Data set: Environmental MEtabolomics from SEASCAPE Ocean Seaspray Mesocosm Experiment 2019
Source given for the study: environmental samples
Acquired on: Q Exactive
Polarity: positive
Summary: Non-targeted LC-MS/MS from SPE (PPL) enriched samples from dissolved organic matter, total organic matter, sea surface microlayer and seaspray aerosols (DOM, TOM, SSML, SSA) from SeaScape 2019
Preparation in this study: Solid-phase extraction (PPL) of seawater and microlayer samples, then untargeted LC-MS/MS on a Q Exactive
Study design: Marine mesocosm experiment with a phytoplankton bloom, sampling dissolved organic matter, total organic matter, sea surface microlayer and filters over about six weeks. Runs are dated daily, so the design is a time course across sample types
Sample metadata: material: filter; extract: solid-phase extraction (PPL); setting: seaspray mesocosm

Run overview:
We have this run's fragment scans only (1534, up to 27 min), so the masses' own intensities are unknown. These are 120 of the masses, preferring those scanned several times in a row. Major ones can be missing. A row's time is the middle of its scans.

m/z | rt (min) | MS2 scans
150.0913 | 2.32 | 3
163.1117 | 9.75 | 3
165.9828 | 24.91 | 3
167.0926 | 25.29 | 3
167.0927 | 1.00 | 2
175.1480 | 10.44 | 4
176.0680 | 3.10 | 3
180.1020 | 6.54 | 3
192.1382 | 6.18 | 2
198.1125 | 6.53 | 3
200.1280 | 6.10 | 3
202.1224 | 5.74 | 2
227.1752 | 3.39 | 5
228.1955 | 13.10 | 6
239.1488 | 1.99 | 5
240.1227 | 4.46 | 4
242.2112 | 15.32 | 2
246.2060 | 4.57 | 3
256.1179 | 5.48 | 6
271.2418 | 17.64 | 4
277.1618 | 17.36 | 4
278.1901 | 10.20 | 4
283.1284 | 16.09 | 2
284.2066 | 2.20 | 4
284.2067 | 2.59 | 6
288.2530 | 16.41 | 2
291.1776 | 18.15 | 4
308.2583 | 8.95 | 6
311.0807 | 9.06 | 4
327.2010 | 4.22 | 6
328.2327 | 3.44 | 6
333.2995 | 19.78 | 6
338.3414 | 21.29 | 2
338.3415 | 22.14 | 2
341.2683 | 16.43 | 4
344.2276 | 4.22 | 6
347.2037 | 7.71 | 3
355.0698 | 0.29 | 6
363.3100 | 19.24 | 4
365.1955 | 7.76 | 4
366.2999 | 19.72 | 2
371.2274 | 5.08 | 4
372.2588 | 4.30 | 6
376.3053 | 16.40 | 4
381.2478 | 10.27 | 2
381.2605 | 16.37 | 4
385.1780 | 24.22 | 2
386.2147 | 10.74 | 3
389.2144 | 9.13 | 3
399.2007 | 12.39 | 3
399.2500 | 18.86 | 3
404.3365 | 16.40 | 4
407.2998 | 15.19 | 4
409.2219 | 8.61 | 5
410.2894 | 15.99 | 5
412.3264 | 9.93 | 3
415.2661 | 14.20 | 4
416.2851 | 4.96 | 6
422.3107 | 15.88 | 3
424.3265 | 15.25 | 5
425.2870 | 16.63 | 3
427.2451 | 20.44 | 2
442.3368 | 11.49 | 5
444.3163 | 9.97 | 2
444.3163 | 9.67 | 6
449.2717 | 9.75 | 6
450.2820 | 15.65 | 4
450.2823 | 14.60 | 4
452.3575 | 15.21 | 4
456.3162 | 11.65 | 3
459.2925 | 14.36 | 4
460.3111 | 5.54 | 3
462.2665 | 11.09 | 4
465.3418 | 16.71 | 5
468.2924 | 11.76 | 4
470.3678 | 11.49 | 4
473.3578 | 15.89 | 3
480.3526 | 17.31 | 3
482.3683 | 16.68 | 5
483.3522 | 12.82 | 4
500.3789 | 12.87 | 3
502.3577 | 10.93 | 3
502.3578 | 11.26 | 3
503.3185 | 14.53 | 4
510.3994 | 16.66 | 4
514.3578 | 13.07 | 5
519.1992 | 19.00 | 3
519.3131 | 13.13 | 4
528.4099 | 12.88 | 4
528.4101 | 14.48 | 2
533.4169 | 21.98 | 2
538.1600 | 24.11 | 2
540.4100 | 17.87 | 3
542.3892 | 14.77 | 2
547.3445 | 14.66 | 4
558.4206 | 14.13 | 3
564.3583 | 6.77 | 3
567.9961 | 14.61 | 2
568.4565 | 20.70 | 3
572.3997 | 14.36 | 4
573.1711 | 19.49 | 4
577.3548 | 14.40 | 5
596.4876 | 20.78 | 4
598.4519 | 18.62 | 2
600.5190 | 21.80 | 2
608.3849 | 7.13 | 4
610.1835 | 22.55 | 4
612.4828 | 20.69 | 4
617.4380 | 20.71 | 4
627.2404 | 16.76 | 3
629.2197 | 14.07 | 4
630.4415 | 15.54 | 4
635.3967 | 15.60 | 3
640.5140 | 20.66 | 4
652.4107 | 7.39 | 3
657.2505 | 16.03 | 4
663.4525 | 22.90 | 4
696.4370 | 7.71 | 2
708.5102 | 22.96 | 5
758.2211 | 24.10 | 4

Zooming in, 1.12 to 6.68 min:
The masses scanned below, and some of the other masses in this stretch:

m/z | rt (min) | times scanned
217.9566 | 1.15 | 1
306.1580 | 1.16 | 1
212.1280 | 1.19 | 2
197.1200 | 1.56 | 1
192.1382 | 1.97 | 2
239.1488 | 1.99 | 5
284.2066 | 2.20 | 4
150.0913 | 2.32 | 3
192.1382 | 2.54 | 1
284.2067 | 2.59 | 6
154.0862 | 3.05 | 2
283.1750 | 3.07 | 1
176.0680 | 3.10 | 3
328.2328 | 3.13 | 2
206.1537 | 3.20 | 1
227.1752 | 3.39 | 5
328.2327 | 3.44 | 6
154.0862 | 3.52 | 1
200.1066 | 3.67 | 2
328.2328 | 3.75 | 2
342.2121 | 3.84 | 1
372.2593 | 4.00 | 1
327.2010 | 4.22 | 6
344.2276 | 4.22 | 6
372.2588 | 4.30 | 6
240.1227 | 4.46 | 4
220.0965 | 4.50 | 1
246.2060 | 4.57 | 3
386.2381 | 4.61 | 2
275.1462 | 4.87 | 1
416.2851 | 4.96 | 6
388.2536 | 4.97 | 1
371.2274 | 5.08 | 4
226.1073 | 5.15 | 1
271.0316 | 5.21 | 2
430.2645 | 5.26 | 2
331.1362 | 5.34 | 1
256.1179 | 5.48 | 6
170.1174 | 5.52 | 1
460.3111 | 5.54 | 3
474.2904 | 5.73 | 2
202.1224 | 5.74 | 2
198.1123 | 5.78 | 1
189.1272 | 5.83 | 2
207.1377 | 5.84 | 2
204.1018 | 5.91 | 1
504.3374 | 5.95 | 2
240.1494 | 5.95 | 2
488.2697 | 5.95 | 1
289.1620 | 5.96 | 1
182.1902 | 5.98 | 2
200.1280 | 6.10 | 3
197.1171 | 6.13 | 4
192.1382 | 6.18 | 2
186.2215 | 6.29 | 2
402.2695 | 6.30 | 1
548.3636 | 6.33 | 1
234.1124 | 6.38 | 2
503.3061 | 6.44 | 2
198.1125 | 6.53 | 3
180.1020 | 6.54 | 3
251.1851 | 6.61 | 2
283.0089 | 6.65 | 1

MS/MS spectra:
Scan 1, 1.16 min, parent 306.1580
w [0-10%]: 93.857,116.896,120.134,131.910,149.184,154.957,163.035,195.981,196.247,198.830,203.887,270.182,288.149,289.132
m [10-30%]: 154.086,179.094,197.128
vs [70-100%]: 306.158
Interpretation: Formula candidates: C12H25N3O4P+ 0.11. Neutral losses: NH3 to 289.132. By mass alone: 154.086 C8H12NO2+.

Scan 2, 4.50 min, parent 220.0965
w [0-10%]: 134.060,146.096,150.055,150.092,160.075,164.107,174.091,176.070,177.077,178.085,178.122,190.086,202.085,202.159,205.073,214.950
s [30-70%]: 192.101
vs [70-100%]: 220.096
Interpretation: Composition C12H14NO3+; not identified further.
Peak assignments: m/z 134.060 C8H8NO+; m/z 146.096 C10H12N+; m/z 150.055 C8H8NO2+; m/z 150.092 C9H12NO+; m/z 160.075 C10H10NO+; m/z 164.107 C10H14NO+; m/z 174.091 C11H12NO+; m/z 176.070 C10H10NO2+; m/z 178.085 C10H12NO2+; m/z 190.086 C11H12NO2+; m/z 192.101 C11H14NO2+; m/z 202.085 C12H12NO2+; m/z 220.096 precursor

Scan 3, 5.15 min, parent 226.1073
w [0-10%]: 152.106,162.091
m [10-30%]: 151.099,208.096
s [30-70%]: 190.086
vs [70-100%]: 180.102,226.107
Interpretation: Ion C11H16NO4+, likely [M+H]+ of C11H15NO4; structure open.
Peak assignments: m/z 151.099 C9H13NO+•; m/z 162.091 C10H12NO+; m/z 180.102 C10H14NO2+; m/z 190.086 C11H12NO2+; m/z 208.096 C11H14NO3+; m/z 226.107 precursor

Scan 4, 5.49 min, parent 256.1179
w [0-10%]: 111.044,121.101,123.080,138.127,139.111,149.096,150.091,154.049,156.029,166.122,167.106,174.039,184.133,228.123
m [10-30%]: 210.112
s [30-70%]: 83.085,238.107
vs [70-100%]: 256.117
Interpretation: Ion C12H18NO5+, likely [M+H]+ of C12H17NO5; structure open.
Peak assignments: m/z 83.085 C6H11+; m/z 111.044 C6H7O2+; m/z 121.101 C9H13+; m/z 123.080 C8H11O+; m/z 138.127 C9H16N+; m/z 139.111 C9H15O+; m/z 149.096 C10H13O+; m/z 150.091 C9H12NO+; m/z 154.049 C7H8NO3+; m/z 156.029 C6H6NO4+; m/z 166.122 C10H16NO+; m/z 167.106 C10H15O2+; m/z 174.039 C6H8NO5+; m/z 184.133 C10H18NO2+; m/z 210.112 C11H16NO3+; m/z 228.123 C11H18NO4+; m/z 238.107 C12H16NO4+; m/z 256.117 precursor
Chance of each structure for C12H17NO5 [M+H]+: Rubrobramide, CC(C)CC12NC(=O)C3(O)C(=O)CC(C)(OC13)O2 (10%); something else (90%)

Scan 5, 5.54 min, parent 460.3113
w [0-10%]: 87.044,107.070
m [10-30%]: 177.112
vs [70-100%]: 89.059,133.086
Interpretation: Ion C20H46NO10+, likely [M+NH4]+ of C20H42O10; structure open.
Peak assignments: m/z 87.044 C4H7O2+; m/z 89.059 C4H9O2+; m/z 107.070 C4H11O3+; m/z 133.086 C6H13O3+; m/z 177.112 C8H17O4+
Chance of each structure for C20H42O10 [M+NH4]+: OCCOCCOCCOCCOCCCCOCCOCCOCCOCCO (48%); PEG-10EO, CCOCCOCCOCCOCCOCCOCCOCCOCCOCCO (8%); something else (44%)

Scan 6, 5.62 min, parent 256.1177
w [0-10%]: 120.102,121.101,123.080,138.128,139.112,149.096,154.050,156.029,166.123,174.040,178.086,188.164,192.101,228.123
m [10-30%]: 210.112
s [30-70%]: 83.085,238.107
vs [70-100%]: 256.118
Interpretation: Ion C12H18NO5+, likely [M+H]+ of C12H17NO5; structure open.
Peak assignments: m/z 83.085 C6H11+; m/z 120.102 C5H14NO2+; m/z 121.101 C9H13+; m/z 123.080 C8H11O+; m/z 138.128 C9H16N+; m/z 139.112 C9H15O+; m/z 149.096 C10H13O+; m/z 154.050 C7H8NO3+; m/z 156.029 C6H6NO4+; m/z 166.123 C10H16NO+; m/z 174.040 C6H8NO5+; m/z 178.086 C10H12NO2+; m/z 192.101 C11H14NO2+; m/z 210.112 C11H16NO3+; m/z 228.123 C11H18NO4+; m/z 238.107 C12H16NO4+; m/z 256.118 precursor
Chance of each structure for C12H17NO5 [M+H]+: Rubrobramide, CC(C)CC12NC(=O)C3(O)C(=O)CC(C)(OC13)O2 (10%); something else (90%)

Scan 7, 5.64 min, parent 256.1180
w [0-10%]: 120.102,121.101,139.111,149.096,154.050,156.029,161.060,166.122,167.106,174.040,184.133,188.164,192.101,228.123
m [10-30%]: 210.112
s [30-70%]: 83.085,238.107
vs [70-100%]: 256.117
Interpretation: Ion C12H18NO5+, likely [M+H]+ of C12H17NO5; structure open.
Peak assignments: m/z 83.085 C6H11+; m/z 120.102 C5H14NO2+; m/z 121.101 C9H13+; m/z 139.111 C9H15O+; m/z 149.096 C10H13O+; m/z 154.050 C7H8NO3+; m/z 156.029 C6H6NO4+; m/z 161.060 C10H9O2+; m/z 166.122 C10H16NO+; m/z 167.106 C10H15O2+; m/z 174.040 C6H8NO5+; m/z 184.133 C10H18NO2+; m/z 192.101 C11H14NO2+; m/z 210.112 C11H16NO3+; m/z 228.123 C11H18NO4+; m/z 238.107 C12H16NO4+; m/z 256.117 precursor
Chance of each structure for C12H17NO5 [M+H]+: Rubrobramide, CC(C)CC12NC(=O)C3(O)C(=O)CC(C)(OC13)O2 (10%); something else (90%)

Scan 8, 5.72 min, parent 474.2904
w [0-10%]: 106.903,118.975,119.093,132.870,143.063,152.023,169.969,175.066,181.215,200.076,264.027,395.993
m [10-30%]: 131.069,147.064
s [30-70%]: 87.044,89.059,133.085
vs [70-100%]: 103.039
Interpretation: Ion C20H44NO11+, likely [M+NH4]+ of C20H40O11; structure open.
Peak assignments: m/z 87.044 C4H7O2+; m/z 89.059 C4H9O2+; m/z 103.039 C4H7O3+; m/z 131.069 C6H11O3+; m/z 133.085 C6H13O3+; m/z 147.064 C6H11O4+; m/z 200.076 C5H14NO7+
Chance of each structure for C20H40O11 [M+NH4]+: CCOC(=O)COCCOCCOCCOCCOCCOCCOCCOCCO (in silico) (13%); COC(=O)CCOCCOCCOCCOCCOCCOCCOCCOCCO (6%); something else (81%)

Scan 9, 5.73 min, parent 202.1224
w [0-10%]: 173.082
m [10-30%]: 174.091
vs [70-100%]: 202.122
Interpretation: Composition C13H16NO+; not identified further.
Peak assignments: m/z 174.091 C11H12NO+; m/z 202.122 precursor
Chance of each structure for C13H15NO [M+H]+: 6-ethoxy-2,4-dimethylquinoline, CCOc1ccc2nc(C)cc(C)c2c1 (26%); something else (74%)

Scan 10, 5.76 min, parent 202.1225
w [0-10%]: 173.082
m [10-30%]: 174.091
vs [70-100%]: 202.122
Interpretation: Composition C13H16NO+; not identified further.
Peak assignments: m/z 174.091 C11H12NO+; m/z 202.122 precursor
Chance of each structure for C13H15NO [M+H]+: 6-ethoxy-2,4-dimethylquinoline, CCOc1ccc2nc(C)cc(C)c2c1 (26%); something else (74%)

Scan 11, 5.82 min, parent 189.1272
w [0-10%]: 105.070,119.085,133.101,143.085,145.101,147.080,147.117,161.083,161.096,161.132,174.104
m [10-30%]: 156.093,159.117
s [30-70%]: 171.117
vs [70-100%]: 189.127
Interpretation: Composition C13H17O+; not identified further.
Peak assignments: m/z 119.085 C9H11+; m/z 133.101 C10H13+; m/z 143.085 C11H11+; m/z 145.101 C11H13+; m/z 147.080 C10H11O+; m/z 147.117 C11H15+; m/z 156.093 C12H12+•; m/z 159.117 C12H15+; m/z 161.096 C11H13O+; m/z 171.117 C13H15+; m/z 189.127 precursor

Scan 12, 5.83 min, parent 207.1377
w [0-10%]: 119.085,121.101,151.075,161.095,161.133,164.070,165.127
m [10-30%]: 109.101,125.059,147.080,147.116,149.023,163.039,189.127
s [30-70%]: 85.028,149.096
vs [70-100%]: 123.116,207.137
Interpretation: Composition C13H19O2+; not identified further.
Peak assignments: m/z 85.028 C4H5O2+; m/z 109.101 C8H13+; m/z 119.085 C9H11+; m/z 121.101 C9H13+; m/z 123.116 C9H15+; m/z 125.059 C7H9O2+; m/z 147.080 C10H11O+; m/z 147.116 C11H15+; m/z 149.096 C10H13O+; m/z 151.075 C9H11O2+; m/z 161.095 C11H13O+; m/z 161.133 C12H17+; m/z 165.127 C11H17O+; m/z 189.127 C13H17O+; m/z 207.137 precursor

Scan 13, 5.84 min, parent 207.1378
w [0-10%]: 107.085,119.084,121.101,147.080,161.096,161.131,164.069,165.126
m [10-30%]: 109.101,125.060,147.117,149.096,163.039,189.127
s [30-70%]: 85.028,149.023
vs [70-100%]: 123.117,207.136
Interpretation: Composition C13H19O2+; not identified further.
Peak assignments: m/z 85.028 C4H5O2+; m/z 107.085 C8H11+; m/z 109.101 C8H13+; m/z 121.101 C9H13+; m/z 123.117 C9H15+; m/z 125.060 C7H9O2+; m/z 147.080 C10H11O+; m/z 147.117 C11H15+; m/z 149.096 C10H13O+; m/z 161.096 C11H13O+; m/z 161.131 C12H17+; m/z 189.127 C13H17O+; m/z 207.136 precursor

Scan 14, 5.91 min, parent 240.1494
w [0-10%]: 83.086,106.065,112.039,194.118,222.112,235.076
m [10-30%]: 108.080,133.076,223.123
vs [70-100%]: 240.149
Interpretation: C15H17N3, seen as [M+H]+; assigned to Ditolylguanidine, Cc1ccccc1N=C(N)Nc1ccccc1C. Likely class: Benzene and substituted derivatives.
Peak assignments: m/z 83.086 C6H11+; m/z 106.065 C7H8N+ from *Nc1ccccc1C; m/z 108.080 C7H10N+ from *Nc1ccccc1C; m/z 133.076 C8H9N2+ from *C(N)=Nc1ccccc1C; m/z 223.123 C15H15N2+; m/z 240.149 precursor
Chance of each structure for C15H17N3 [M+H]+: Ditolylguanidine, Cc1ccccc1N=C(N)Nc1ccccc1C (94%); something else (6%)

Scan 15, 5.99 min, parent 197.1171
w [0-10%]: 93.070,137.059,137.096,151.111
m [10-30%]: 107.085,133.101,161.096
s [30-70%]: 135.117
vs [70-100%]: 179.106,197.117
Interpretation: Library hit: Loliolide; C11H16O3; [M+H]+; CC1(C)CC(O)CC2(C)OC(=O)C=C12.
Peak assignments: m/z 93.070 C7H9+; m/z 107.085 C8H11+; m/z 133.101 C10H13+; m/z 135.117 C10H15+; m/z 137.059 C8H9O2+; m/z 137.096 C9H13O+; m/z 151.111 C10H15O+; m/z 161.096 C11H13O+; m/z 179.106 C11H15O2+; m/z 197.117 precursor

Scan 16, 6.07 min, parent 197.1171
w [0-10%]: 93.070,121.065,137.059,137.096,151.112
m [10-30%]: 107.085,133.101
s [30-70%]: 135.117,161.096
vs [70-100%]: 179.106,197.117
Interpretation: Loliolide, C11H16O3, [M+H]+, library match (level 2). SMILES CC1(C)CC(O)CC2(C)OC(=O)C=C12.
Peak assignments: m/z 93.070 C7H9+; m/z 107.085 C8H11+; m/z 121.065 C8H9O+; m/z 133.101 C10H13+; m/z 135.117 C10H15+; m/z 137.059 C8H9O2+; m/z 137.096 C9H13O+; m/z 151.112 C10H15O+; m/z 161.096 C11H13O+; m/z 179.106 C11H15O2+; m/z 197.117 precursor

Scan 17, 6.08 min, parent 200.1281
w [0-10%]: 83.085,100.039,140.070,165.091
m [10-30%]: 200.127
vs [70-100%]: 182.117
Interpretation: Composition C10H18NO3+; not identified further.
Peak assignments: m/z 83.085 C6H11+; m/z 165.091 C10H13O2+; m/z 182.117 C10H16NO2+; m/z 200.127 precursor

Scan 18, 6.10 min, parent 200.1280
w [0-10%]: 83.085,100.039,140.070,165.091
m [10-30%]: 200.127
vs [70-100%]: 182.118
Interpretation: Composition C10H18NO3+; not identified further.
Peak assignments: m/z 83.085 C6H11+; m/z 165.091 C10H13O2+; m/z 182.118 C10H16NO2+; m/z 200.127 precursor

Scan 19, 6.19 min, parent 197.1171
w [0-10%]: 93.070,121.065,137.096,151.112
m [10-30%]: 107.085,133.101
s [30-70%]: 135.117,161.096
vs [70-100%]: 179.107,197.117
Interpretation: C11H16O3, seen as [M+H]+. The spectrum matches Loliolide, C1=C2C(C)(C)CC(O)CC2(C)OC1=O (MSI level 2).
Peak assignments: m/z 93.070 C7H9+; m/z 107.085 C8H11+; m/z 121.065 C8H9O+; m/z 133.101 C10H13+; m/z 135.117 C10H15+; m/z 137.096 C9H13O+; m/z 151.112 C10H15O+; m/z 161.096 C11H13O+; m/z 179.107 C11H15O2+; m/z 197.117 precursor

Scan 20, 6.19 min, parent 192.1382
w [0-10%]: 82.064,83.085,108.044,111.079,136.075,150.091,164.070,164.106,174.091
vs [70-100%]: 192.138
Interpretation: Composition C12H18NO+; not identified further.
Peak assignments: m/z 82.064 C5H8N+; m/z 83.085 C6H11+; m/z 108.044 C6H6NO+; m/z 136.075 C8H10NO+; m/z 150.091 C9H12NO+; m/z 164.106 C10H14NO+; m/z 192.138 precursor

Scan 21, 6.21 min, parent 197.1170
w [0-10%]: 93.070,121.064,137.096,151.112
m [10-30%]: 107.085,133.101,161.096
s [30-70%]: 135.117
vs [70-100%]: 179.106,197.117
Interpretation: C11H16O3, seen as [M+H]+. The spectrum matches Loliolide, CC1(C)CC(O)CC2(C)OC(=O)C=C12 (MSI level 2).
Peak assignments: m/z 93.070 C7H9+; m/z 107.085 C8H11+; m/z 121.064 C8H9O+; m/z 133.101 C10H13+; m/z 135.117 C10H15+; m/z 137.096 C9H13O+; m/z 151.112 C10H15O+; m/z 161.096 C11H13O+; m/z 179.106 C11H15O2+; m/z 197.117 precursor

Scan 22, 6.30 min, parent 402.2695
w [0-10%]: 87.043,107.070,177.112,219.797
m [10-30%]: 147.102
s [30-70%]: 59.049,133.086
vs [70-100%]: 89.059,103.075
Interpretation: Likely COCCOCCOCCOCCOCCOCCOCCOCCO (C17H36O9, [M+NH4]+). Likely class: Organooxygen compounds.
Peak assignments: m/z 59.049 C3H7O+; m/z 87.043 C4H7O2+; m/z 89.059 C4H9O2+; m/z 103.075 C5H11O2+ from *CCOCCOC; m/z 107.070 C4H11O3+ from *OCCOCCO; m/z 133.086 C6H13O3+; m/z 147.102 C7H15O3+ from *CCOCCOCCOC; m/z 177.112 C8H17O4+
Chance of each structure for C17H36O9 [M+NH4]+: COCCOCCOCCOCCOCCOCCOCCOCCO (74%); something else (26%)

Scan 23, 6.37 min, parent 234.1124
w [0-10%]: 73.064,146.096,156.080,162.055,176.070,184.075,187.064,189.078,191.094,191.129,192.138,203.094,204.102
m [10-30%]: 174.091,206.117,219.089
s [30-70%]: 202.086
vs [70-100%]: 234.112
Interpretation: Composition C13H16NO3+; not identified further.
Peak assignments: m/z 73.064 C4H9O+; m/z 146.096 C10H12N+; m/z 156.080 C11H10N+; m/z 162.055 C9H8NO2+; m/z 174.091 C11H12NO+; m/z 176.070 C10H10NO2+; m/z 184.075 C12H10NO+; m/z 189.078 C11H11NO2+•; m/z 191.094 C11H13NO2+•; m/z 202.086 C12H12NO2+; m/z 203.094 C12H13NO2+•; m/z 204.102 C12H14NO2+; m/z 206.117 C12H16NO2+; m/z 219.089 C12H13NO3+•; m/z 234.112 precursor

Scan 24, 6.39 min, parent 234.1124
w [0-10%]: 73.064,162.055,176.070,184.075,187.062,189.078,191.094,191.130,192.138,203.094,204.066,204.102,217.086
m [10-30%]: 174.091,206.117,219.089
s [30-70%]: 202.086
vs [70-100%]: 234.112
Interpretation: Composition C13H16NO3+; not identified further.
Peak assignments: m/z 73.064 C4H9O+; m/z 162.055 C9H8NO2+; m/z 174.091 C11H12NO+; m/z 176.070 C10H10NO2+; m/z 184.075 C12H10NO+; m/z 189.078 C11H11NO2+•; m/z 191.094 C11H13NO2+•; m/z 202.086 C12H12NO2+; m/z 203.094 C12H13NO2+•; m/z 204.066 C11H10NO3+; m/z 204.102 C12H14NO2+; m/z 206.117 C12H16NO2+; m/z 217.086 C13H13O3+; m/z 219.089 C12H13NO3+•; m/z 234.112 precursor

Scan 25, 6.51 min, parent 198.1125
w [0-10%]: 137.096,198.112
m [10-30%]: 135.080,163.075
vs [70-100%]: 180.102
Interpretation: Ion C10H16NO3+, likely [M+H]+ of C10H15NO3; structure open.
Peak assignments: m/z 135.080 C9H11O+; m/z 137.096 C9H13O+; m/z 163.075 C10H11O2+; m/z 180.102 C10H14NO2+; m/z 198.112 precursor

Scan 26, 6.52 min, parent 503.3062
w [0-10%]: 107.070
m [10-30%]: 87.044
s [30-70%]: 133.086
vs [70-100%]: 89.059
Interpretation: Level 2: undecaethylene glycol | C22H46O12 | [M+H]+ | C(COCCOCCOCCOCCOCCOCCOCCOCCO)OCCOCCO.
Peak assignments: m/z 87.044 C4H7O2+; m/z 89.059 C4H9O2+ from *CCOCCO; m/z 107.070 C4H11O3+ from *OCCOCCO; m/z 133.086 C6H13O3+ from *CCOCCOCCO

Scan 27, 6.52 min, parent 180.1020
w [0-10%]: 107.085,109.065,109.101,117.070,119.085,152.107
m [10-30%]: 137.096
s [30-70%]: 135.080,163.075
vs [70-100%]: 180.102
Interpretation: Elutes with scan 25, and together they fit one molecule, C10H15NO3, as [M+H]+ there and [M+H-H2O]+ here. So this ion is probably C10H14NO2+.
Peak assignments: m/z 107.085 C8H11+; m/z 109.065 C7H9O+; m/z 109.101 C8H13+; m/z 117.070 C9H9+; m/z 119.085 C9H11+; m/z 135.080 C9H11O+; m/z 137.096 C9H13O+; m/z 152.107 C9H14NO+; m/z 163.075 C10H11O2+; m/z 180.102 precursor

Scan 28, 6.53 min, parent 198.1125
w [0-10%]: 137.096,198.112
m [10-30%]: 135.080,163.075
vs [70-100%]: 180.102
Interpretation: Ion C10H16NO3+, likely [M+H]+ of C10H15NO3; structure open.
Peak assignments: m/z 135.080 C9H11O+; m/z 137.096 C9H13O+; m/z 163.075 C10H11O2+; m/z 180.102 C10H14NO2+; m/z 198.112 precursor

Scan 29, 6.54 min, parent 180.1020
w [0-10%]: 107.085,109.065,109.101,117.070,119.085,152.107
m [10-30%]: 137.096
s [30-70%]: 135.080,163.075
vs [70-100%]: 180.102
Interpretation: Appears at about the same time as scan 25, and together they fit one molecule, C10H15NO3, as [M+H]+ there and [M+H-H2O]+ here. The ion is then C10H14NO2+.
Peak assignments: m/z 107.085 C8H11+; m/z 109.065 C7H9O+; m/z 109.101 C8H13+; m/z 117.070 C9H9+; m/z 119.085 C9H11+; m/z 135.080 C9H11O+; m/z 137.096 C9H13O+; m/z 152.107 C9H14NO+; m/z 163.075 C10H11O2+; m/z 180.102 precursor

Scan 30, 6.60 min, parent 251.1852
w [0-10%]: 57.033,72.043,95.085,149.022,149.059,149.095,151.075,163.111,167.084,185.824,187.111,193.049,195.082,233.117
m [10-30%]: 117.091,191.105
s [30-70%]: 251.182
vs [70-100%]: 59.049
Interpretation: Ion C12H27O5+, likely [M+H]+ of C12H26O5; structure open.
Peak assignments: m/z 57.033 C3H5O+; m/z 59.049 C3H7O+; m/z 117.091 C6H13O2+; m/z 163.111 C11H15O+; m/z 251.182 precursor
Chance of each structure for C12H26O5 [M+H]+: Tetrapropylene glycol, CC(O)COC(C)COC(C)COC(C)CO (48%); CC(O)COCC(C)OC(C)COCC(C)O (7%); CC(O)COC(C)COCC(C)OCC(C)O (4%); 1-[2-[2-(2-hydroxypropoxy)propoxy]propoxy]propan-2-ol, CC(O)COCC(C)OCC(C)OCC(C)O (4%); something else (37%)

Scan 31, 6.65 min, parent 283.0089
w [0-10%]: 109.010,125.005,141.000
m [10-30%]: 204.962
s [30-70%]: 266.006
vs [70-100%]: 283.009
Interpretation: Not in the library, but it fragments like Diphenylsulfoxide (O=S(c1ccccc1)c1ccccc1) offset by +79.9568 = +O3S. (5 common, 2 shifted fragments) Likely C12H10O4S2, observed as [M+H]+. The formula is firmer than the structure.
Peak assignments: m/z 109.010 C6H5S+; m/z 125.005 C6H5OS+; m/z 204.962 C6H5O4S2+; m/z 266.006 C12H10O3S2+•; m/z 283.009 precursor

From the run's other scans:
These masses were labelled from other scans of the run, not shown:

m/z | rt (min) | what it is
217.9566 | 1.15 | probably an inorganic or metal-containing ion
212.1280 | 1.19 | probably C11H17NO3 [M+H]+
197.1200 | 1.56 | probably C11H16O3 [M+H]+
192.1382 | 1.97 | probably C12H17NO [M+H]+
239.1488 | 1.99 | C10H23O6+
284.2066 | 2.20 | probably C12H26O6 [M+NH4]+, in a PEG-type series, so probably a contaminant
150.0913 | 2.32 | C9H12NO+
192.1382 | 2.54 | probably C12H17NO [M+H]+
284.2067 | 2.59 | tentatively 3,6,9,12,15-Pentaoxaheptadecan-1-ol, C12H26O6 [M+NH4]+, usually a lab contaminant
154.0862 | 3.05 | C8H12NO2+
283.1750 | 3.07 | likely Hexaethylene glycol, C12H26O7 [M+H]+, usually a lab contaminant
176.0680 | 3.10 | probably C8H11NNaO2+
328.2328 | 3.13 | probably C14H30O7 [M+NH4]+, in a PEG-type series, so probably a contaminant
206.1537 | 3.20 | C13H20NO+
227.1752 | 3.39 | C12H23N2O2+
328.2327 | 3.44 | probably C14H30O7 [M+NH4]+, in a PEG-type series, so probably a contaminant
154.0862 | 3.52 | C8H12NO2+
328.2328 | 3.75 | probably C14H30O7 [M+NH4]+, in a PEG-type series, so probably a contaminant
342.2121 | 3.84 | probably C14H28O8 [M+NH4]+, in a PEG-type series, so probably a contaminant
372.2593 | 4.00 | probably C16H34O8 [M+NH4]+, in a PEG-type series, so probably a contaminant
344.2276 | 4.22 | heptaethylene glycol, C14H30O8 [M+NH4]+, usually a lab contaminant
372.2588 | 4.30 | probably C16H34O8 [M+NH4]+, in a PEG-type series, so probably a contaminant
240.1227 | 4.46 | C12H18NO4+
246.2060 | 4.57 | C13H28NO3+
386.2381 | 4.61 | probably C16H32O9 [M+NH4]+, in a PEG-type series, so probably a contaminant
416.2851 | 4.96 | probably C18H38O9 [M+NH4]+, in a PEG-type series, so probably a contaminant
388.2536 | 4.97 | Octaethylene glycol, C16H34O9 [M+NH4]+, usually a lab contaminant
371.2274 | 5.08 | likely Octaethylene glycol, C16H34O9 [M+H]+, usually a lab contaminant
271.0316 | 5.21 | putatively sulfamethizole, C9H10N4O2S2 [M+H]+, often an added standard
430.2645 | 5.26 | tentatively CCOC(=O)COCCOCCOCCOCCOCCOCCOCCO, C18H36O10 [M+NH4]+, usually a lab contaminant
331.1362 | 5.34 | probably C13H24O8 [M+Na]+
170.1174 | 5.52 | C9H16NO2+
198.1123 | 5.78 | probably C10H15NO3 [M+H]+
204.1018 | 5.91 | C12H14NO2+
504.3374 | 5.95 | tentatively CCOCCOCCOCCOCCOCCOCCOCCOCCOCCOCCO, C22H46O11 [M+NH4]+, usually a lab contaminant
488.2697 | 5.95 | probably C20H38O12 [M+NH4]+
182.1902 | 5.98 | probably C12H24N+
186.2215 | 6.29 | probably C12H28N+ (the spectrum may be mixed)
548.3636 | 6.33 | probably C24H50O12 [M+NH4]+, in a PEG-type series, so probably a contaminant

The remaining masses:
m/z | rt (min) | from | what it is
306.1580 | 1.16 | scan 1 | unknown
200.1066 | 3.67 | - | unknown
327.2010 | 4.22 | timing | probably [M+H]+ of the molecule that gives 344.2276 (heptaethylene glycol), usually a lab contaminant
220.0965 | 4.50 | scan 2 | C12H14NO3+
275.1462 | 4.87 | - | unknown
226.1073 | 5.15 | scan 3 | probably C11H15NO4 [M+H]+
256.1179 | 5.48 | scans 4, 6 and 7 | probably C12H17NO5 [M+H]+
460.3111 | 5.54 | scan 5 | probably C20H42O10 [M+NH4]+, in a PEG-type series, so probably a contaminant
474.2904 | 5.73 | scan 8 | probably C20H40O11 [M+NH4]+, in a PEG-type series, so probably a contaminant
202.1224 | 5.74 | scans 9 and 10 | C13H16NO+
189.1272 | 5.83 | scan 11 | C13H17O+
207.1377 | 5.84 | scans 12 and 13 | C13H19O2+
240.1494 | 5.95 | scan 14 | Ditolylguanidine, C15H17N3 [M+H]+, usually a lab contaminant
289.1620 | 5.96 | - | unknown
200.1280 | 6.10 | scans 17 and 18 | C10H18NO3+
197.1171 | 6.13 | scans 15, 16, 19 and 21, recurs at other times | putatively Loliolide, C11H16O3 [M+H]+ (perhaps background, or a peak's tail)
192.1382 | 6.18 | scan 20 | C12H18NO+
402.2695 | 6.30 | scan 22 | likely COCCOCCOCCOCCOCCOCCOCCOCCO, C17H36O9 [M+NH4]+, usually a lab contaminant
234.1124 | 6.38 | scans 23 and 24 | C13H16NO3+
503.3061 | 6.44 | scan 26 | putatively undecaethylene glycol, C22H46O12 [M+H]+, usually a lab contaminant
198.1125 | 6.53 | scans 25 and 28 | probably C10H15NO3 [M+H]+
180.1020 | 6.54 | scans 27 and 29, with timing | probably [M+H-H2O]+ of the molecule that gives 198.1125 (C10H15NO3)
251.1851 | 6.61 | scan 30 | probably C12H26O5 [M+H]+
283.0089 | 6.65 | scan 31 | probably C12H10O4S2 [M+H]+

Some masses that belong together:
- At 4.22 min, 2 masses probably come from one molecule, heptaethylene glycol (C14H30O8), usually a lab contaminant: 344.2276 [M+NH4]+ and 327.2010 [M+H]+.
- At 6.53 min, 2 masses probably come from one molecule, C10H15NO3: 198.1125 [M+H]+ and 180.1020 [M+H-H2O]+.